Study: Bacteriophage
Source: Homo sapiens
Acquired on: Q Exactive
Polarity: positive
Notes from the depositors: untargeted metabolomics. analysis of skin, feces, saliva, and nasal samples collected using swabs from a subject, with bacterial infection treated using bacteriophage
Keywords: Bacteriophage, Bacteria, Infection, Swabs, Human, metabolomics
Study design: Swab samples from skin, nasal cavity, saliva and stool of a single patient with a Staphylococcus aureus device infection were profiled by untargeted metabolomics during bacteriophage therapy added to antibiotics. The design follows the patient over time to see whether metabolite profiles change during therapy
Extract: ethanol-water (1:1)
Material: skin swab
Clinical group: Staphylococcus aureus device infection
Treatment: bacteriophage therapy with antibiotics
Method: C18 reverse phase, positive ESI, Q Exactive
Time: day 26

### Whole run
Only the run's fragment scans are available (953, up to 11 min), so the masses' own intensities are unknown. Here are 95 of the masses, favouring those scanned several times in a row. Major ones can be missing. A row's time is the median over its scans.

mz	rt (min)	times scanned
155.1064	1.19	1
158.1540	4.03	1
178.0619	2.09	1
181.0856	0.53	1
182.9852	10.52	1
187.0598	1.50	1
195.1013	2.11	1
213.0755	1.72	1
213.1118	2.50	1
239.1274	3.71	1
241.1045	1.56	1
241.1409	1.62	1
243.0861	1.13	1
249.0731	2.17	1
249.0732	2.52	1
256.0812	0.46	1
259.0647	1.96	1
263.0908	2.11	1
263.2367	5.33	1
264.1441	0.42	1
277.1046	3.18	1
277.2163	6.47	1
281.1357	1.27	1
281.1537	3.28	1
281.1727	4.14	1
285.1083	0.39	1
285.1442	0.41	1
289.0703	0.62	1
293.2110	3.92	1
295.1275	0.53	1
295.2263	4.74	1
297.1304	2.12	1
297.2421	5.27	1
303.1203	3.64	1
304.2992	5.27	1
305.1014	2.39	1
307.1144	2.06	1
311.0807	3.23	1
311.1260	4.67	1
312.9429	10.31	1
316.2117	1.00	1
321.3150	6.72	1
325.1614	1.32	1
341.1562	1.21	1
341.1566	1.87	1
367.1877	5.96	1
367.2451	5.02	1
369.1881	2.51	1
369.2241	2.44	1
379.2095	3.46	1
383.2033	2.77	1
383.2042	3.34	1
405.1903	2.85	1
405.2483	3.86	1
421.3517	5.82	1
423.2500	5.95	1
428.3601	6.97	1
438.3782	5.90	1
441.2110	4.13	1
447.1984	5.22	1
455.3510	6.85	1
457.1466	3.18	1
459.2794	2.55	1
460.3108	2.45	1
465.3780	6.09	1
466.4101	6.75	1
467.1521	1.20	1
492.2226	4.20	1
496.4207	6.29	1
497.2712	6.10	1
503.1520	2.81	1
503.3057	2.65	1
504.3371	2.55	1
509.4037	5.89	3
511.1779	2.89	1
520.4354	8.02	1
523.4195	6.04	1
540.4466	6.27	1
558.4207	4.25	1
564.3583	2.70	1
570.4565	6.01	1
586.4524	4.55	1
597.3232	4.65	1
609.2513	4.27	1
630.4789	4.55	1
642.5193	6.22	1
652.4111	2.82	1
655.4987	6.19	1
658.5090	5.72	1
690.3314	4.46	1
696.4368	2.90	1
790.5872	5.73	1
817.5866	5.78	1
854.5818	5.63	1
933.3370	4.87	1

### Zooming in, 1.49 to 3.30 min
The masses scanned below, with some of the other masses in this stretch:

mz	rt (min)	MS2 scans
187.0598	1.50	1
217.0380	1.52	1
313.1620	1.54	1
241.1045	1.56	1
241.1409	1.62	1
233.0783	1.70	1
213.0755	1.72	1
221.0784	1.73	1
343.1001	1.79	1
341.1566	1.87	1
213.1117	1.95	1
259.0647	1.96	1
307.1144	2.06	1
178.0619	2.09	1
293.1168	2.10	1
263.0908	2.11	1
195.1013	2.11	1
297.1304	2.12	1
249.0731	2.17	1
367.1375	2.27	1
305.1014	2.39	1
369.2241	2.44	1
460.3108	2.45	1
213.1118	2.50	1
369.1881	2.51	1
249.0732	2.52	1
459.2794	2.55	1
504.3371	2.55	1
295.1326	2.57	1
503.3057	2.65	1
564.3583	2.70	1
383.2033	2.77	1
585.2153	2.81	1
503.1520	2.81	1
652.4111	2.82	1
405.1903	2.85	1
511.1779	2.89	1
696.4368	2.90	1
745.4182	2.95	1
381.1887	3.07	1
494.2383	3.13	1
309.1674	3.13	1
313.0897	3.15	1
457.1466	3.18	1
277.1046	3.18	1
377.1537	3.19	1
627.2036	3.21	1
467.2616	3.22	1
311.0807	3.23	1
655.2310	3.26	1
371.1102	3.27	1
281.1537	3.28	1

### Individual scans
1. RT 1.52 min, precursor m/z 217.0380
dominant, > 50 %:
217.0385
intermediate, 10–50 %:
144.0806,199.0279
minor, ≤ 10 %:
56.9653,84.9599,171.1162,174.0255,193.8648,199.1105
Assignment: Losses from the precursor: H2O to 199.0279.

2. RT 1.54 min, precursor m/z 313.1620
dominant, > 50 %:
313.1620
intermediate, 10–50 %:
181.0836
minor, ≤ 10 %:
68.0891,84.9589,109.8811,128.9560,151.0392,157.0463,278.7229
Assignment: Tentative composition C14H26NaO6+. (p = 0.68).
Fragment ions: 313.1620 C14H26NaO6+ precursor; 181.0836 C8H14NaO3+; 157.0463 C5H10NaO4+; 151.0392 C8H7O3+

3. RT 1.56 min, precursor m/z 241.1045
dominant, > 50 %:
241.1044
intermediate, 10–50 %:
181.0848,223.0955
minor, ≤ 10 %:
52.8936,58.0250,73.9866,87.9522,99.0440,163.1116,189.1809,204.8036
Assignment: Ion formula C10H18NaO5+; adduct and structure open. This scan alone may not settle the call.

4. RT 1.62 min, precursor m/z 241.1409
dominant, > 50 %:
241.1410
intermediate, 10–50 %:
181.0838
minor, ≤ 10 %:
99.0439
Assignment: Tentative composition C11H22NaO4+. This scan alone may not settle the call. (p = 0.80).
Fragment ions: 241.1410 C11H22NaO4+ precursor; 181.0838 C8H14NaO3+ loss of C3H8O; 99.0439 C5H7O2+

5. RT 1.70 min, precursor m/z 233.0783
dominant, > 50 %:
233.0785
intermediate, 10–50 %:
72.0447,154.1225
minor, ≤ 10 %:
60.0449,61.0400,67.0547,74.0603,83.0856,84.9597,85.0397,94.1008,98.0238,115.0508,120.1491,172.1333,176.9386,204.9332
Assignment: Likely inorganic or metal-containing ion. This scan alone may not settle the call. (p = 0.78)

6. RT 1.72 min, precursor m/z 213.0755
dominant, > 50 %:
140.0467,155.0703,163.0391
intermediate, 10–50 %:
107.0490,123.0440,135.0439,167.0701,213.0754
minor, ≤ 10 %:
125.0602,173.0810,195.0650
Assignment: Likely Danielone, COc1cc(C(=O)CO)cc(OC)c1O (C10H12O5, [M+H]+). (p = 0.75). Likely class: Organooxygen compounds.
Fragment ions: 213.0754 C10H13O5+ precursor; 195.0650 C10H11O4+ loss of H2O; 167.0701 C9H11O3+ loss of CH2O2; 163.0391 C9H7O3+; 155.0703 C8H11O3+ from *c1cc(OC)c(O)c(OC)c1; 140.0467 C7H8O3+•; 135.0439 C8H7O2+ methylenedioxybenzyl or methoxybenzoyl; 125.0602 C7H9O2+ loss of C3H4O3; 123.0440 C7H7O2+ loss of C3H6O3; 107.0490 C7H7O+
Possible structures for C10H12O5 [M+H]+ (probability): Danielone, COc1cc(C(=O)CO)cc(OC)c1O, p=75%; none of these, p=25%

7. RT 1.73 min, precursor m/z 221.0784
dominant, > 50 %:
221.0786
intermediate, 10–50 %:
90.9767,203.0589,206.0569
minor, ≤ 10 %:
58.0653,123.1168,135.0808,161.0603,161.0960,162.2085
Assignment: Tentative composition C10H14NaO4+. Another ion of the same compound would help confirm this.

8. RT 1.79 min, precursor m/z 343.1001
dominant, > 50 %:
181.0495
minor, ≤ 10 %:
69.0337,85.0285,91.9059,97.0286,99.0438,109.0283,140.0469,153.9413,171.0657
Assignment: Tentatively COc1cc(C(=O)OCC2OC(O)C(O)C(O)C2O)cc(OC)c1O or a related isomer (C15H20O10, [M+H-H2O]+). (p = 0.56).
Fragment ions: 181.0495 C9H9O4+; 171.0657 C8H11O4+; 109.0283 C6H5O2+; 99.0438 C5H7O2+; 97.0286 C5H5O2+; 85.0285 C4H5O2+; 69.0337 C4H5O+

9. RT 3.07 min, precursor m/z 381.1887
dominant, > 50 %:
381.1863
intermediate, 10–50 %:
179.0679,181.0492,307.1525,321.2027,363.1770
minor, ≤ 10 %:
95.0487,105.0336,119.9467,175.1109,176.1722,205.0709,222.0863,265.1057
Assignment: Ion C18H30NaO7+, likely [M+Na]+ of C18H30O7; structure open. This scan alone may not settle the call. (p = 0.78).
Fragment ions: 381.1863 C18H30NaO7+ precursor; 363.1770 C18H28NaO6+ loss of H2O; 307.1525 C15H24NaO5+ loss of C3H6O2; 205.0709 C8H13O6+; 181.0492 C9H9O4+; 179.0679 C8H12NaO3+; 175.1109 C12H15O+; 105.0336 C7H5O+; 95.0487 C6H7O+

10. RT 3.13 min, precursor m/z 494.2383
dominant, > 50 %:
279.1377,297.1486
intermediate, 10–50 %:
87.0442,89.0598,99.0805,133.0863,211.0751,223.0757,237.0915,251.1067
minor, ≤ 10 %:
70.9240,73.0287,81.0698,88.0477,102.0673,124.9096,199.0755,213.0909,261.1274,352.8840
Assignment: Tentatively OCC1OC(OC2CCc3ccc(O)c(c3)-c3cc(ccc3O)CCC(O)C2)C(O)C(O)C1O or a related isomer (C25H32O9, [M+NH4]+). (p = 0.51).
Fragment ions: 297.1486 C19H21O3+; 261.1274 C19H17O+; 251.1067 C17H15O2+; 237.0915 C16H13O2+; 223.0757 C15H11O2+; 213.0909 C14H13O2+; 211.0751 C14H11O2+; 199.0755 C13H11O2+; 133.0863 C6H13O3+; 99.0805 C6H11O+; 89.0598 C4H9O2+; 87.0442 C4H7O2+; 81.0698 C6H9+; 73.0287 C3H5O2+
Possible structures for C25H32O9 [M+NH4]+ (probability): OCC1OC(OC2CCc3ccc(O)c(c3)-c3cc(ccc3O)CCC(O)C2)C(O)C(O)C1O, p=26%; none of these, p=74%

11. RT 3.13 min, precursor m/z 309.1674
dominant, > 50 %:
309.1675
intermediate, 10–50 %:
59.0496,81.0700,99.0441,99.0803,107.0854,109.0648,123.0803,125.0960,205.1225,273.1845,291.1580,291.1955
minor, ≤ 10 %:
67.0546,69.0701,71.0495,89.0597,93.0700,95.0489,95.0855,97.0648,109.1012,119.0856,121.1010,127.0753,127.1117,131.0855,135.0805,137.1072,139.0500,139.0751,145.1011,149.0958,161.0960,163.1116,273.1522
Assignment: Losses from the precursor: H2O to 291.1580. Low-mass fragments fit 145.1011 C11H13+, 137.1072 C8H13N2+, 131.0855 C10H11+, 127.1117 C8H15O+, 127.0753 C7H11O2+, 125.0960 C8H13O+, 123.0803 C8H11O+, 121.1010 C9H13+, 119.0856 C9H11+, 109.1012 C8H13+, 109.0648 C7H9O+, 107.0854 C8H11+, 99.0803 C6H11O+, 99.0441 C5H7O2+, 97.0648 C6H9O+, 95.0855 C7H11+, 95.0489 C6H7O+, 93.0700 C7H9+, 89.0597 C4H9O2+, 81.0700 C6H9+, 71.0495 C4H7O+, 69.0701 C5H9+, 67.0546 C5H7+, 59.0496 C3H7O+.

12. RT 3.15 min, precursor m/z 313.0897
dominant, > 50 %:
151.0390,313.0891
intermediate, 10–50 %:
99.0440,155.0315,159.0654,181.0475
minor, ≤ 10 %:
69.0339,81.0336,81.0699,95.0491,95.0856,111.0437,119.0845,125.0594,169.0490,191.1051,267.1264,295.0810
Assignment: Losses from the precursor: C5H8O4 to 181.0475. Low-mass fragments fit 159.0654 C7H11O4+, 125.0594 C7H9O2+, 111.0437 C6H7O2+, 99.0440 C5H7O2+, 95.0856 C7H11+, 95.0491 C6H7O+, 81.0699 C6H9+, 81.0336 C5H5O+, 69.0339 C4H5O+. Ranked ion formulas (unconfirmed): C12H18NaO8+, score 0.16.

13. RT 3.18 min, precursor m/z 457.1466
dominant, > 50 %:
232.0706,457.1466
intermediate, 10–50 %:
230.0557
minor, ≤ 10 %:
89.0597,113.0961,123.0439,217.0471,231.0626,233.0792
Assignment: Ion C22H26NaO9+, likely [M+Na]+ of C22H26O9; structure open. (p = 0.90).
Fragment ions: 457.1466 C22H26NaO9+ precursor; 233.0792 C11H14NaO4+; 232.0706 C11H13NaO4+•; 231.0626 C11H12NaO4+; 230.0557 C11H11NaO4+•; 217.0471 C10H10NaO4+; 123.0439 C7H7O2+; 113.0961 C7H13O+; 89.0597 C4H9O2+
Possible structures for C22H26O9 [M+Na]+ (probability): COc1cc(C(=O)C(CO)Oc2c(OC)cc(C=CCO)cc2OC)cc(OC)c1O (in silico), p=12%; COc1cc(C(O)C(CO)Oc2c(OC)cc(C=CCO)cc2OC)cc2c1OCO2 (in silico), p=5%; none of these, p=83%

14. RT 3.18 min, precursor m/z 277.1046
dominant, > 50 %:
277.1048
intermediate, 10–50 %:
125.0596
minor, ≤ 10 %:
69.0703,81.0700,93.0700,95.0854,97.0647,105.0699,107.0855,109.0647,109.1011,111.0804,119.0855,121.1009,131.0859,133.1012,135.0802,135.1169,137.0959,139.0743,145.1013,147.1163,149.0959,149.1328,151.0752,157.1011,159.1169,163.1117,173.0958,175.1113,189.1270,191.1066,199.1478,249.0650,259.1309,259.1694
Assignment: Ion C13H18NaO5+, likely [M+Na]+ of C13H18O5; structure open. (p = 0.80).
Fragment ions: 277.1048 C13H18NaO5+ precursor; 191.1066 C12H15O2+ loss of CH3NaO3; 175.1113 C12H15O+; 173.0958 C12H13O+; 163.1117 C11H15O+; 159.1169 C12H15+; 157.1011 C12H13+; 151.0752 C9H11O2+; 149.1328 C11H17+; 149.0959 C10H13O+; 147.1163 C11H15+; 145.1013 C11H13+; 137.0959 C9H13O+; 135.1169 C10H15+; 135.0802 C9H11O+; 133.1012 C10H13+; 131.0859 C10H11+; 125.0596 C7H9O2+; 121.1009 C9H13+; 119.0855 C9H11+; 111.0804 C7H11O+; 109.1011 C8H13+; 109.0647 C7H9O+; 107.0855 C8H11+; 105.0699 C8H9+; 97.0647 C6H9O+; 95.0854 C7H11+; 93.0700 C7H9+; 81.0700 C6H9+; 69.0703 C5H9+

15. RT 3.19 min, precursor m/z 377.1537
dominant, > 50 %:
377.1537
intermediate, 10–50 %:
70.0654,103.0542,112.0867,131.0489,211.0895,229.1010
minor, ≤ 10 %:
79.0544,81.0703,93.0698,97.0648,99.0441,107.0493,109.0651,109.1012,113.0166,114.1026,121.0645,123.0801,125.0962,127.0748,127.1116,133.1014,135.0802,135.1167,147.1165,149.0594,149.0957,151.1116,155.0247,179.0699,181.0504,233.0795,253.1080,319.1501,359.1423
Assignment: Losses from the precursor: H2O to 359.1423. Low-mass fragments fit 151.1116 C10H15O+, 149.0957 C10H13O+, 147.1165 C11H15+, 135.1167 C10H15+, 135.0802 C9H11O+, 133.1014 C10H13+, 127.1116 C8H15O+, 125.0962 C8H13O+, 123.0801 C8H11O+, 121.0645 C8H9O+, 114.1026 C5H12N3+, 112.0867 C5H10N3+, 109.1012 C8H13+, 109.0651 C7H9O+, 107.0493 C7H7O+, 103.0542 C8H7+, 99.0441 C5H7O2+, 97.0648 C6H9O+, 93.0698 C7H9+, 81.0703 C6H9+, 79.0544 C6H7+, 70.0654 C4H8N+.

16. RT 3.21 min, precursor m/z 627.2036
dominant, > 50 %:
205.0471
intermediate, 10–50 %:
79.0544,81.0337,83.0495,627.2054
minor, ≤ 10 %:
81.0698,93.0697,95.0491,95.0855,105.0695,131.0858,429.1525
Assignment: Tentative composition C30H36NaO13+. (p = 0.63).
Fragment ions: 627.2054 C30H36NaO13+ precursor; 429.1525 C21H26NaO8+; 205.0471 C9H10NaO4+; 131.0858 C10H11+; 105.0695 C8H9+; 95.0855 C7H11+; 95.0491 C6H7O+; 93.0697 C7H9+; 83.0495 C5H7O+; 81.0698 C6H9+; 81.0337 C5H5O+; 79.0544 C6H7+

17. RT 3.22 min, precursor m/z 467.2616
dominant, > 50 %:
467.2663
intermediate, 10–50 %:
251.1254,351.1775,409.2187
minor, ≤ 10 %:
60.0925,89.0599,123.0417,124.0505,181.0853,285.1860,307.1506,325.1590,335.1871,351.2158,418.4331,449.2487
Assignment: Low-mass fragments fit 124.0505 C5H6N3O+, 89.0599 C4H9O2+. Ranked ion formulas (unconfirmed): C21H35N6O6+, score 0.17.

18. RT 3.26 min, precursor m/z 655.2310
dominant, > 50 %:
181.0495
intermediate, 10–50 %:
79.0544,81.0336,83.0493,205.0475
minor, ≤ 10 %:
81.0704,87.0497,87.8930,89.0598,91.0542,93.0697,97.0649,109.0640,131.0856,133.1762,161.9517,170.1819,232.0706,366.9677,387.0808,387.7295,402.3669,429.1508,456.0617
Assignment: Low-mass fragments fit 131.0856 C10H11+, 97.0649 C6H9O+, 93.0697 C7H9+, 91.0542 C7H7+, 89.0598 C4H9O2+, 83.0493 C5H7O+, 81.0704 C6H9+, 81.0336 C5H5O+, 79.0544 C6H7+.

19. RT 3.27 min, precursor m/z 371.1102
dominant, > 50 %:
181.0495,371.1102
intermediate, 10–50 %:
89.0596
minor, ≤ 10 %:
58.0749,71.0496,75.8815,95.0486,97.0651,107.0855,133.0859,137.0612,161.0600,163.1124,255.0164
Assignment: Ion C18H20NaO7+, likely [M+Na]+ of C18H20O7; structure open. This scan alone may not settle the call. (p = 0.89).
Fragment ions: 371.1102 C18H20NaO7+ precursor; 181.0495 C9H9O4+; 163.1124 C11H15O+; 161.0600 C10H9O2+; 133.0859 C6H13O3+; 107.0855 C8H11+; 97.0651 C6H9O+; 95.0486 C6H7O+; 89.0596 C4H9O2+; 71.0496 C4H7O+

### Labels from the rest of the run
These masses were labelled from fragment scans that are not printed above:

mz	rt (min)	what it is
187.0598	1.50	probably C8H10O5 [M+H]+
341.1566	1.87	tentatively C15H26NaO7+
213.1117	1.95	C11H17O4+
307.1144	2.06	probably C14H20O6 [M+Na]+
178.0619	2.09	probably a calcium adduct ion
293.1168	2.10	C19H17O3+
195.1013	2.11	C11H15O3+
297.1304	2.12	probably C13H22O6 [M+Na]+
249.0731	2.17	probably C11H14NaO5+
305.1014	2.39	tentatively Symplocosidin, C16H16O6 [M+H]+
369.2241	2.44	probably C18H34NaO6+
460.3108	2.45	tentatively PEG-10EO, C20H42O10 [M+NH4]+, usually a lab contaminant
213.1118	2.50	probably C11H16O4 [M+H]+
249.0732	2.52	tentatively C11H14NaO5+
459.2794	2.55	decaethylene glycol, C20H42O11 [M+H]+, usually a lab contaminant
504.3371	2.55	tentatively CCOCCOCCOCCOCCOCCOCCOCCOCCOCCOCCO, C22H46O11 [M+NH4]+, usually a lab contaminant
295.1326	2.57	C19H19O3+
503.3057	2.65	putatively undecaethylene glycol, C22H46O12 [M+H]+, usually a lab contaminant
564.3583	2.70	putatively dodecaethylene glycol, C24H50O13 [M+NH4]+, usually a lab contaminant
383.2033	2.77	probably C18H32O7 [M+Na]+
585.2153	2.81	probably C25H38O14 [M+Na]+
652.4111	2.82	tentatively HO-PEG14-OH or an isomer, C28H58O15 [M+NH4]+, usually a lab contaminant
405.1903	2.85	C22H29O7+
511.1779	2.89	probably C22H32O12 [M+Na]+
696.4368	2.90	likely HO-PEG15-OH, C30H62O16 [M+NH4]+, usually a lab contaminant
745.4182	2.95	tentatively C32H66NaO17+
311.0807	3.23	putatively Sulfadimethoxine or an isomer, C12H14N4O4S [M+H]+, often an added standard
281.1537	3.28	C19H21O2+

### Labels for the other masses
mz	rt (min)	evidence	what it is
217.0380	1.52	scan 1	unassigned
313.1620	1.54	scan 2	tentatively C14H26NaO6+
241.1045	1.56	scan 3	probably C10H18NaO5+
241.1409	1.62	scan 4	tentatively C11H22NaO4+
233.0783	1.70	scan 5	probably an inorganic or metal-containing ion
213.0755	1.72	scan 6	likely Danielone, C10H12O5 [M+H]+
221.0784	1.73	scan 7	tentatively C10H14NaO4+
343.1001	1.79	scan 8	tentatively COc1cc(C(=O)OCC2OC(O)C(O)C(O)C2O)cc(OC)c1O or an isomer, C15H20O10 [M+H-H2O]+
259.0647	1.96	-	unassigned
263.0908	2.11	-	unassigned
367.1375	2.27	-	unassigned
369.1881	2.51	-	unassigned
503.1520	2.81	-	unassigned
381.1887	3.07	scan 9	probably C18H30O7 [M+Na]+
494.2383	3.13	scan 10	tentatively OCC1OC(OC2CCc3ccc(O)c(c3)-c3cc(ccc3O)CCC(O)C2)C(O)C(O)C1O or an isomer, C25H32O9 [M+NH4]+
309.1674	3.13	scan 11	unassigned
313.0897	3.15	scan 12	unassigned
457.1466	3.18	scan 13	probably C22H26O9 [M+Na]+
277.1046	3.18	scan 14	probably C13H18O5 [M+Na]+
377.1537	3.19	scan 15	unassigned
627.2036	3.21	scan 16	tentatively C30H36NaO13+
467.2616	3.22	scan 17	unassigned
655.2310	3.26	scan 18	unassigned
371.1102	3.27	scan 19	probably C18H20O7 [M+Na]+